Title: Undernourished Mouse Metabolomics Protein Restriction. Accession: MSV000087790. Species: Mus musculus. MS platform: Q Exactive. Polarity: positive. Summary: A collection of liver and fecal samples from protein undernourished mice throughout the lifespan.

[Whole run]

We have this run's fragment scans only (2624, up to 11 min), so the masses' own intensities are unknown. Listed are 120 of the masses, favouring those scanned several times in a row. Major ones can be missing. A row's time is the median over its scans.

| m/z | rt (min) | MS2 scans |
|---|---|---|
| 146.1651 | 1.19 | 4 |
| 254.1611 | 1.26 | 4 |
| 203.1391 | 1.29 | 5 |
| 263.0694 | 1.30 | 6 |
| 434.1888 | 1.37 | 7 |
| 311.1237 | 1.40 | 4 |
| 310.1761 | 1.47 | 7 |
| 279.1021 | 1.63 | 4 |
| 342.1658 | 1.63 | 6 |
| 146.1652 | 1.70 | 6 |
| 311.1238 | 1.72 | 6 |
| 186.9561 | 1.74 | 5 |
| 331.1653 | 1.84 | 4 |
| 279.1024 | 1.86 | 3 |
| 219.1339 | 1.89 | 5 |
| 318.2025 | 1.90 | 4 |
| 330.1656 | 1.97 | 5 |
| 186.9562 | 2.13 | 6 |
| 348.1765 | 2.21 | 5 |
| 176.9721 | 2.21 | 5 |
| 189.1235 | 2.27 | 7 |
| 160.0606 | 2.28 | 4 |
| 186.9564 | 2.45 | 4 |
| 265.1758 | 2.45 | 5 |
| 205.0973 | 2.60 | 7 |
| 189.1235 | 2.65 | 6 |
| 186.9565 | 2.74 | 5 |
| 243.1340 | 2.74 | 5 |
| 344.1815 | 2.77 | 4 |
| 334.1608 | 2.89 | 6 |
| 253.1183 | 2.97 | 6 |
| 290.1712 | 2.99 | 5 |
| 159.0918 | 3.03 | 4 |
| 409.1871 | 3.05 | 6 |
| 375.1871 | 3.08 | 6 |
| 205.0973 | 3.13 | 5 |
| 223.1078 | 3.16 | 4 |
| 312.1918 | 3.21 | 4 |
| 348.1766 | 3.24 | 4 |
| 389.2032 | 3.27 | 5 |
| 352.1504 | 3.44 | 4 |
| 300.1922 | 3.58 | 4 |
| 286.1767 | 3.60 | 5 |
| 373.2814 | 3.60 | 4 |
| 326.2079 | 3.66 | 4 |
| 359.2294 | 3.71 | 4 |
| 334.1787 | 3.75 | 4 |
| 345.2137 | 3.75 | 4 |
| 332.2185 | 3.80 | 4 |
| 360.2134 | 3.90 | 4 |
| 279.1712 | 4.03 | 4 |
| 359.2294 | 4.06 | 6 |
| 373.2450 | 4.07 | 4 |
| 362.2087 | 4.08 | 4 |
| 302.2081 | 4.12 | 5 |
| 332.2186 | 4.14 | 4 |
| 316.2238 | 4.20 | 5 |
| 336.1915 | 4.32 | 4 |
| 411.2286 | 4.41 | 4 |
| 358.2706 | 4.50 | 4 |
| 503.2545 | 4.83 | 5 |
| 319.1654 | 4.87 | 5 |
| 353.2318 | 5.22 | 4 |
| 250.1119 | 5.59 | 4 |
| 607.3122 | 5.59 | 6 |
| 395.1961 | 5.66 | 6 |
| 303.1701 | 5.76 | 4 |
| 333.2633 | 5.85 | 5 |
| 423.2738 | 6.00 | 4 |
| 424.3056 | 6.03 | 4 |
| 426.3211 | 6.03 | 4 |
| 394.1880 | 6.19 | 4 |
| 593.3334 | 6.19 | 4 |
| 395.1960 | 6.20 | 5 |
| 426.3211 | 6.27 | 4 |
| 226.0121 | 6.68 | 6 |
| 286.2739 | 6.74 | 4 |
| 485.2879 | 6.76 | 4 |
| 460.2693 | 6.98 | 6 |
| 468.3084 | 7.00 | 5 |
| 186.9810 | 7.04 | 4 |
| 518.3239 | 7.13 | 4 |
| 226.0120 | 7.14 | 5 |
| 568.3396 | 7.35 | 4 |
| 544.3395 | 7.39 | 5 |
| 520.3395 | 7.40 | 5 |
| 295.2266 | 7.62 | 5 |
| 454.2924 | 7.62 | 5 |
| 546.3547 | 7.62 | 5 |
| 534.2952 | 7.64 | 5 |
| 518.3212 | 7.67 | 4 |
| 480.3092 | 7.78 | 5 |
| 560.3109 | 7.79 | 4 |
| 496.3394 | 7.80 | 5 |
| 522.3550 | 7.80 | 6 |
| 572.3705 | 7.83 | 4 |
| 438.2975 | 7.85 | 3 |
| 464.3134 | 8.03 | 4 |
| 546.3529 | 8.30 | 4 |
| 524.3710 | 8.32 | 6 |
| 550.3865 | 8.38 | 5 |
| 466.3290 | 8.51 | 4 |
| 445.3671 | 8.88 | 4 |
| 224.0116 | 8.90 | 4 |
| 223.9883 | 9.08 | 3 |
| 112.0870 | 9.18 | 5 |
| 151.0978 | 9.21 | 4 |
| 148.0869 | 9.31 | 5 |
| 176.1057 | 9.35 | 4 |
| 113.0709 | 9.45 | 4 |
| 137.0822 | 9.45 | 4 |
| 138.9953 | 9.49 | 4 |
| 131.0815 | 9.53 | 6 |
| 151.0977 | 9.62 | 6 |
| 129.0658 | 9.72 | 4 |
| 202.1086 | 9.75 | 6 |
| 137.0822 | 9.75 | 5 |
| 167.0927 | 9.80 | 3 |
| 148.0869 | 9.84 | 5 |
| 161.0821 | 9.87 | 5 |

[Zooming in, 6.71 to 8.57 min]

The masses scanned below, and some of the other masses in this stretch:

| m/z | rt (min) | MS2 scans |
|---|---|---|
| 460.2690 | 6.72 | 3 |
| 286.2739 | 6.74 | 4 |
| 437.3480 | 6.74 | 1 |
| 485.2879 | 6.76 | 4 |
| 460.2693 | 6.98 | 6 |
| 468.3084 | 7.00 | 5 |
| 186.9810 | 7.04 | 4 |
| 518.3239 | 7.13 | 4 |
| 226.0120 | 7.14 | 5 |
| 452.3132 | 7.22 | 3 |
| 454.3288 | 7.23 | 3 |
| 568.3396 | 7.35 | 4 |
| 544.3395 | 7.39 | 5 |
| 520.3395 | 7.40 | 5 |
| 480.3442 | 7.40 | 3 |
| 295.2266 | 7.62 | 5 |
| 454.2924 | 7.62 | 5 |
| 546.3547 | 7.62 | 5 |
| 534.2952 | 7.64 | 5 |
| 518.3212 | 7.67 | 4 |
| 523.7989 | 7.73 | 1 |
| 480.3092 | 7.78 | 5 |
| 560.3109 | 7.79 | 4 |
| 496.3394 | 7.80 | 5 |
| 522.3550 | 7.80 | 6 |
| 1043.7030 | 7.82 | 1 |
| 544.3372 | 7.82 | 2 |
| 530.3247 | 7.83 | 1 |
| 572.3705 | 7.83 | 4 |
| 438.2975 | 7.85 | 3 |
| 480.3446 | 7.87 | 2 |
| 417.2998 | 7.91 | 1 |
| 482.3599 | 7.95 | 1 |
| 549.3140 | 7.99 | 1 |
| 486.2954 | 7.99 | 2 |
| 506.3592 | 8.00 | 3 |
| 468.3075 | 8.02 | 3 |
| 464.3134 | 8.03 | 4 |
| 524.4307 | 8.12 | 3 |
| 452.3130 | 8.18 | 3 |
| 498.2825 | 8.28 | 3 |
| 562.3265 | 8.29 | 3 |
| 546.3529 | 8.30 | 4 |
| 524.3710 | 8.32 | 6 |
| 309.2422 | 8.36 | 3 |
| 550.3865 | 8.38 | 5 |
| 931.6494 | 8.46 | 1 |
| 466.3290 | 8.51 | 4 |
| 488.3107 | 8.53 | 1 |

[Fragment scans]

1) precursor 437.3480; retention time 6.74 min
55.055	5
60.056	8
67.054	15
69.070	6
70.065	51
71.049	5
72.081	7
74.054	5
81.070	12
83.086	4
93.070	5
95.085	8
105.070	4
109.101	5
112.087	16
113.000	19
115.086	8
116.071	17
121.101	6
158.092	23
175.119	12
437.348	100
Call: Fragments: 158.092 C6H12N3O2+, 70.065 C4H8N+. A weak lead: FA 18:2 amide of arginine, C24H44N4O3, [M+H]+. Estimated probability 0.50.

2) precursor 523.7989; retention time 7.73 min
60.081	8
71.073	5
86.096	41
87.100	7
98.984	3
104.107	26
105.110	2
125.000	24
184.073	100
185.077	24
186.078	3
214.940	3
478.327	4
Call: Small ions: 104.107 C5H14NO+, 86.096 C5H12N+, 60.081 C3H10N+. Often a marker: 104.107 (choline); isomers are possible.

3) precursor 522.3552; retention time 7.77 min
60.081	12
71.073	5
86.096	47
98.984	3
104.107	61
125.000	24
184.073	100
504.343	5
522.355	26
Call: Assigned ions: 184.073 C5H15NO4P+, 104.107 C5H14NO+. lysophosphatidylcholine; LPC 18:1; C26H52NO7P; [M+H]+.

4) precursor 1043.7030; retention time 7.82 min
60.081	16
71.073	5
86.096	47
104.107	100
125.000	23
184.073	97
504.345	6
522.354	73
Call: Appears at about the same time as scan 3, and the two masses fit one molecule, C26H52NO7P, as [M+H]+ there and [2M+H]+ here. So this ion is probably C52H105N2O14P2+.

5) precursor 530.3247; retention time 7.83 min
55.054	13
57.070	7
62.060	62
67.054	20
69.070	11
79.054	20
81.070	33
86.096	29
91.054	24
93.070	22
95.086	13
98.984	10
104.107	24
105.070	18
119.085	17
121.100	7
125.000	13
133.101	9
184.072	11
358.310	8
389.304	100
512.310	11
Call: Assigned ions: 389.304 C25H41O3+, 104.107 C5H14NO+, 91.054 C7H7+, 86.096 C5H12N+, 81.070 C6H9+, 62.060 C2H8NO+. Ion formula C27H49NO7P+; adduct and structure open. Estimated probability 1.00.

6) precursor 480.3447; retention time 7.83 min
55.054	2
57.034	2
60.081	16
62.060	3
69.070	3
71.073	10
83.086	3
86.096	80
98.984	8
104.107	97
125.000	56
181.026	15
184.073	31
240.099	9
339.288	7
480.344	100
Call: Fragments: 184.073 C5H15NO4P+, 181.026 C5H10O5P+, 125.000 C2H6O4P+, 104.107 C5H14NO+, 86.096 C5H12N+, 60.081 C3H10N+. Ion formula C24H51NO6P+; adduct and structure open. Estimated probability 1.00. Likely class: Glycerophospholipids.

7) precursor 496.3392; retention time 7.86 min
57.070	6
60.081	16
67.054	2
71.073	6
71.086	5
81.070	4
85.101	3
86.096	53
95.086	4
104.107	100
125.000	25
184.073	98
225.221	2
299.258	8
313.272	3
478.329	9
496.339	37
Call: Assigned product ions: 478.329 C24H49NO6P+, 184.073 C5H15NO4P+, 125.000 C2H6O4P+, 104.107 C5H14NO+, 86.096 C5H12N+, 60.081 C3H10N+. Fragments are those of a lysophosphatidylcholine. Mass fits LPC 16:0, C24H50NO7P, as [M+H]+.

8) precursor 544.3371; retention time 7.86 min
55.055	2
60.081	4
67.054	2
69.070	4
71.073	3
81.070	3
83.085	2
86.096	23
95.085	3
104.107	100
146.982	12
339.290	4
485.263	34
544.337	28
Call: Comes out with scan 3, and together they fit one molecule, C26H52NO7P, as [M+H]+ there and [M+Na]+ here. The precursor loses C3H9N (trimethylamine) to 485.263. Marker ions: 104.107 choline. Lipid LPC 18:1 (C26H52NO7P, [M+Na]+), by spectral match. Compound class: lysophosphatidylcholine.

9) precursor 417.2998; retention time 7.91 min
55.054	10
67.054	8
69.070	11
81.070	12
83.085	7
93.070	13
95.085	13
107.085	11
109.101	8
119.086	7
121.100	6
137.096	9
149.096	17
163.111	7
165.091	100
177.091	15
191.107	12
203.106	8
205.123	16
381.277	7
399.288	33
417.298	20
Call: Fragments: 399.288 C26H39O3+, 165.091 C10H13O2+. Ion formula C26H41O4+; adduct and structure open. Estimated probability 1.00. Likely class: Prenol lipids.

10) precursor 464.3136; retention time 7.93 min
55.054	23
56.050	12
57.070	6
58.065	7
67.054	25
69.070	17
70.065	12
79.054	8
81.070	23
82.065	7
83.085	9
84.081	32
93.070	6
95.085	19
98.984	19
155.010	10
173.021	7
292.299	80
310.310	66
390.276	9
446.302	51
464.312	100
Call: Ion formula C23H47NO6P+; adduct and structure open. Estimated probability 1.00. Likely class: Glycerophospholipids.

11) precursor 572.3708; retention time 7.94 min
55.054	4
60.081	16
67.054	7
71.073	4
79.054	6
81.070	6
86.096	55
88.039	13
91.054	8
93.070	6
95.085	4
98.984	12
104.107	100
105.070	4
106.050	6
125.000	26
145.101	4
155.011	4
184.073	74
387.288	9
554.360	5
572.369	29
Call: Fragments: 184.073 C5H15NO4P+, 104.107 C5H14NO+. Fragments are those of a lysophosphatidylcholine. Mass fits LPC 22:4, C30H54NO7P, as [M+H]+.

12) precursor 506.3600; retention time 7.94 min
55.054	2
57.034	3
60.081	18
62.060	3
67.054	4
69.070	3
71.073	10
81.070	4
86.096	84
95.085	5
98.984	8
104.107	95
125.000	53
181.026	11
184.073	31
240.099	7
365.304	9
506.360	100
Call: Assigned product ions: 184.073 C5H15NO4P+, 125.000 C2H6O4P+, 104.107 C5H14NO+, 86.096 C5H12N+. Ion C26H53NO6P+, likely [M+H]+ of C26H52NO6P; structure open. Estimated probability 0.94.

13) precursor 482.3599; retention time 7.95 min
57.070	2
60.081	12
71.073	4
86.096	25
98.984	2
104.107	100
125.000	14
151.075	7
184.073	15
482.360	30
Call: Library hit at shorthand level: LPC O-16:0 | C24H52NO6P | [M+H]+. The spectrum gives chain length, not branching or attachment site.

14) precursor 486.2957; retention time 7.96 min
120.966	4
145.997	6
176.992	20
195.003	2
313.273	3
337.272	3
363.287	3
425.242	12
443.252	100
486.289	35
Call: Fragment formulas: 443.252 C21H41NaO6P+, 425.242 C21H39NaO5P+, 176.992 C3H7NaO5P+. Probably LPE O-18:2, C23H46NO6P, as [M+Na]+. Estimated probability 0.90.

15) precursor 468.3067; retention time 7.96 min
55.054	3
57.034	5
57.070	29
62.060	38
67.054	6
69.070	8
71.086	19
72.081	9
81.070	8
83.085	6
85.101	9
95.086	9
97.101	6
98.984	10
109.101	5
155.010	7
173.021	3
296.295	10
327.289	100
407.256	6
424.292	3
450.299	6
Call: Fragment formulas: 327.289 C20H39O3+, 62.060 C2H8NO+, 57.070 C4H9+. LPE 17:0, C22H46NO7P, [M+H]+; lysophosphatidylethanolamine by its class-specific fragments.

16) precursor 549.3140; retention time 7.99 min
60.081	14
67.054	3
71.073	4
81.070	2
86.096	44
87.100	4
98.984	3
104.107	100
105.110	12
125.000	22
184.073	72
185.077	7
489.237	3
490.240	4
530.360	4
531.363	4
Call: Small ions: 104.107 C5H14NO+, 86.096 C5H12N+, 60.081 C3H10N+. Often a marker: 104.107 (choline); isomers are possible.

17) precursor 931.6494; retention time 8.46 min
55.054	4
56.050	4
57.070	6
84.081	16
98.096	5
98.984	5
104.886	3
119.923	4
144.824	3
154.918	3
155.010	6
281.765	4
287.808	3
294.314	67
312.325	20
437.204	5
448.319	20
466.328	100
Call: Assigned product ions: 466.328 C23H49NO6P+, 448.319 C23H47NO5P+, 312.325 C20H42NO+, 294.314 C20H40N+, 155.010 C3H8O5P+, 84.081 C5H10N+. Ion formula probably C46H97N2O12P2+. Estimated probability 0.55.

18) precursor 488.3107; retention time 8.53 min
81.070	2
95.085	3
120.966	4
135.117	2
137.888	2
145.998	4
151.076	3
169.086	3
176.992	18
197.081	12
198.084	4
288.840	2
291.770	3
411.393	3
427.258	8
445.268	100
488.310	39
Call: Fragment formulas: 445.268 C21H43NaO6P+, 427.258 C21H41NaO5P+, 176.992 C3H7NaO5P+. Ion C23H48NNaO6P+, likely [M+Na]+ of C23H48NO6P; structure open. Estimated probability 0.95.

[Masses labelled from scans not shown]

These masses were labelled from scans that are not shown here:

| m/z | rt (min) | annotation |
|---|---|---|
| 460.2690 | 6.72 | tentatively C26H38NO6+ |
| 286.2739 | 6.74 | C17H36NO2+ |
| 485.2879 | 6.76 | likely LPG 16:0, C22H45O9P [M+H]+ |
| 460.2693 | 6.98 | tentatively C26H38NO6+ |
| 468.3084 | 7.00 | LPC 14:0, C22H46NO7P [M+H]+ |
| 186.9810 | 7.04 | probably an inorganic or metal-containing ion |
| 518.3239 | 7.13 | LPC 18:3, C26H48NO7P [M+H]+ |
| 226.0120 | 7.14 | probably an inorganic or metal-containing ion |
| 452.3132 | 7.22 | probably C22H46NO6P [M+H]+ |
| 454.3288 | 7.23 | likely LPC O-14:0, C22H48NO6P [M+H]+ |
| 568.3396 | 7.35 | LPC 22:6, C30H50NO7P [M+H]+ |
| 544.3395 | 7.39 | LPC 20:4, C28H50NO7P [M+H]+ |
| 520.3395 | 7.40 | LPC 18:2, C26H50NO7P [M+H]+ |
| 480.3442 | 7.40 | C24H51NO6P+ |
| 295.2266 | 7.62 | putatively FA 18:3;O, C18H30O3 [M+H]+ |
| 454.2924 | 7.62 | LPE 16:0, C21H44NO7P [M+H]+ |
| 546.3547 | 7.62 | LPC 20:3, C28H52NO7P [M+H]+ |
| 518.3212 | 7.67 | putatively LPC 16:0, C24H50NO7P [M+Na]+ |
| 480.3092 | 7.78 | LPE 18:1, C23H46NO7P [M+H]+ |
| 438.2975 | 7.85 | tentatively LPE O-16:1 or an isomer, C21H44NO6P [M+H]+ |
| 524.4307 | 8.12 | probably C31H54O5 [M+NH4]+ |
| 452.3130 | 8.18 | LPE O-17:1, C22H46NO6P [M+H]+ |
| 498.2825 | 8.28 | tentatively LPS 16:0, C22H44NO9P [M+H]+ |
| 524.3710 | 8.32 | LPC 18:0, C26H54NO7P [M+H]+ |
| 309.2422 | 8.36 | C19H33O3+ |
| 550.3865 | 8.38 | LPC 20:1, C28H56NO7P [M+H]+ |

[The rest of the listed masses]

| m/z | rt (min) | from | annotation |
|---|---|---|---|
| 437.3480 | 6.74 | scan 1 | tentatively FA 18:2 amide of arginine, C24H44N4O3 [M+H]+ |
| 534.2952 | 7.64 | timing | probably [M+K]+ of the molecule that gives 518.3212 (putatively LPC 16:0) |
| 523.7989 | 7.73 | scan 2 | not assigned |
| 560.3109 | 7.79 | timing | probably [M+K]+ of the molecule that gives 522.3550 (LPC 18:1) |
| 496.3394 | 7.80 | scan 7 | LPC 16:0, C24H50NO7P [M+H]+ |
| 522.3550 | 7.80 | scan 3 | LPC 18:1, C26H52NO7P [M+H]+ |
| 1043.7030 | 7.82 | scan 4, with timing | probably [2M+H]+ of the molecule that gives 522.3550 (LPC 18:1) |
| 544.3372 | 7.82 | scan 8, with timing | probably [M+Na]+ of the molecule that gives 522.3550 (LPC 18:1) |
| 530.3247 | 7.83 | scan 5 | C27H49NO7P+ |
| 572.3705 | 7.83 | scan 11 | LPC 22:4, C30H54NO7P [M+H]+ |
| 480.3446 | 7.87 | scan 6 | C24H51NO6P+ |
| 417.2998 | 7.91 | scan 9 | C26H41O4+ |
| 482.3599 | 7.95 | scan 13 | putatively LPC O-16:0, C24H52NO6P [M+H]+ |
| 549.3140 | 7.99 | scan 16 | not assigned |
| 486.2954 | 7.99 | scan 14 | likely LPE O-18:2, C23H46NO6P [M+Na]+ |
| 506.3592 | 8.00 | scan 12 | probably C26H52NO6P [M+H]+ |
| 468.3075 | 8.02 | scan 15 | LPE 17:0, C22H46NO7P [M+H]+ |
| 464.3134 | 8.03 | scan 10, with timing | probably [M+H]+ of the molecule that gives 486.2954 (likely LPE O-18:2) |
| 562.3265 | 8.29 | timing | probably [M+K]+ of the molecule that gives 524.3710 (LPC 18:0) |
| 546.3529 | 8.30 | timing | probably [M+Na]+ of the molecule that gives 524.3710 (LPC 18:0) |
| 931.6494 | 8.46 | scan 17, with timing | probably [2M+H]+ of the molecule that gives 488.3107 (C23H48NO6P) |
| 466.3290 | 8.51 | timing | probably [M+H]+ of the molecule that gives 488.3107 (C23H48NO6P) |
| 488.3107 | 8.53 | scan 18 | probably C23H48NO6P [M+Na]+ |

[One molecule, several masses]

- At 7.67 min, 2 masses probably come from one molecule, putatively LPC 16:0 (C24H50NO7P): 518.3212 [M+Na]+ and 534.2952 [M+K]+.
- At 7.80 min, 4 masses probably come from one molecule, LPC 18:1 (C26H52NO7P): 522.3550 [M+H]+, 544.3372 [M+Na]+, 560.3109 [M+K]+ and 1043.7030 [2M+H]+.
- At 7.99 min, 2 masses probably come from one molecule, likely LPE O-18:2 (C23H46NO6P): 486.2954 [M+Na]+ and 464.3134 [M+H]+.
- At 8.32 min, 3 masses probably come from one molecule, LPC 18:0 (C26H54NO7P): 524.3710 [M+H]+, 546.3529 [M+Na]+ and 562.3265 [M+K]+.
- At 8.53 min, 3 masses probably come from one molecule, C23H48NO6P: 488.3107 [M+Na]+, 466.3290 [M+H]+ and 931.6494 [2M+H]+.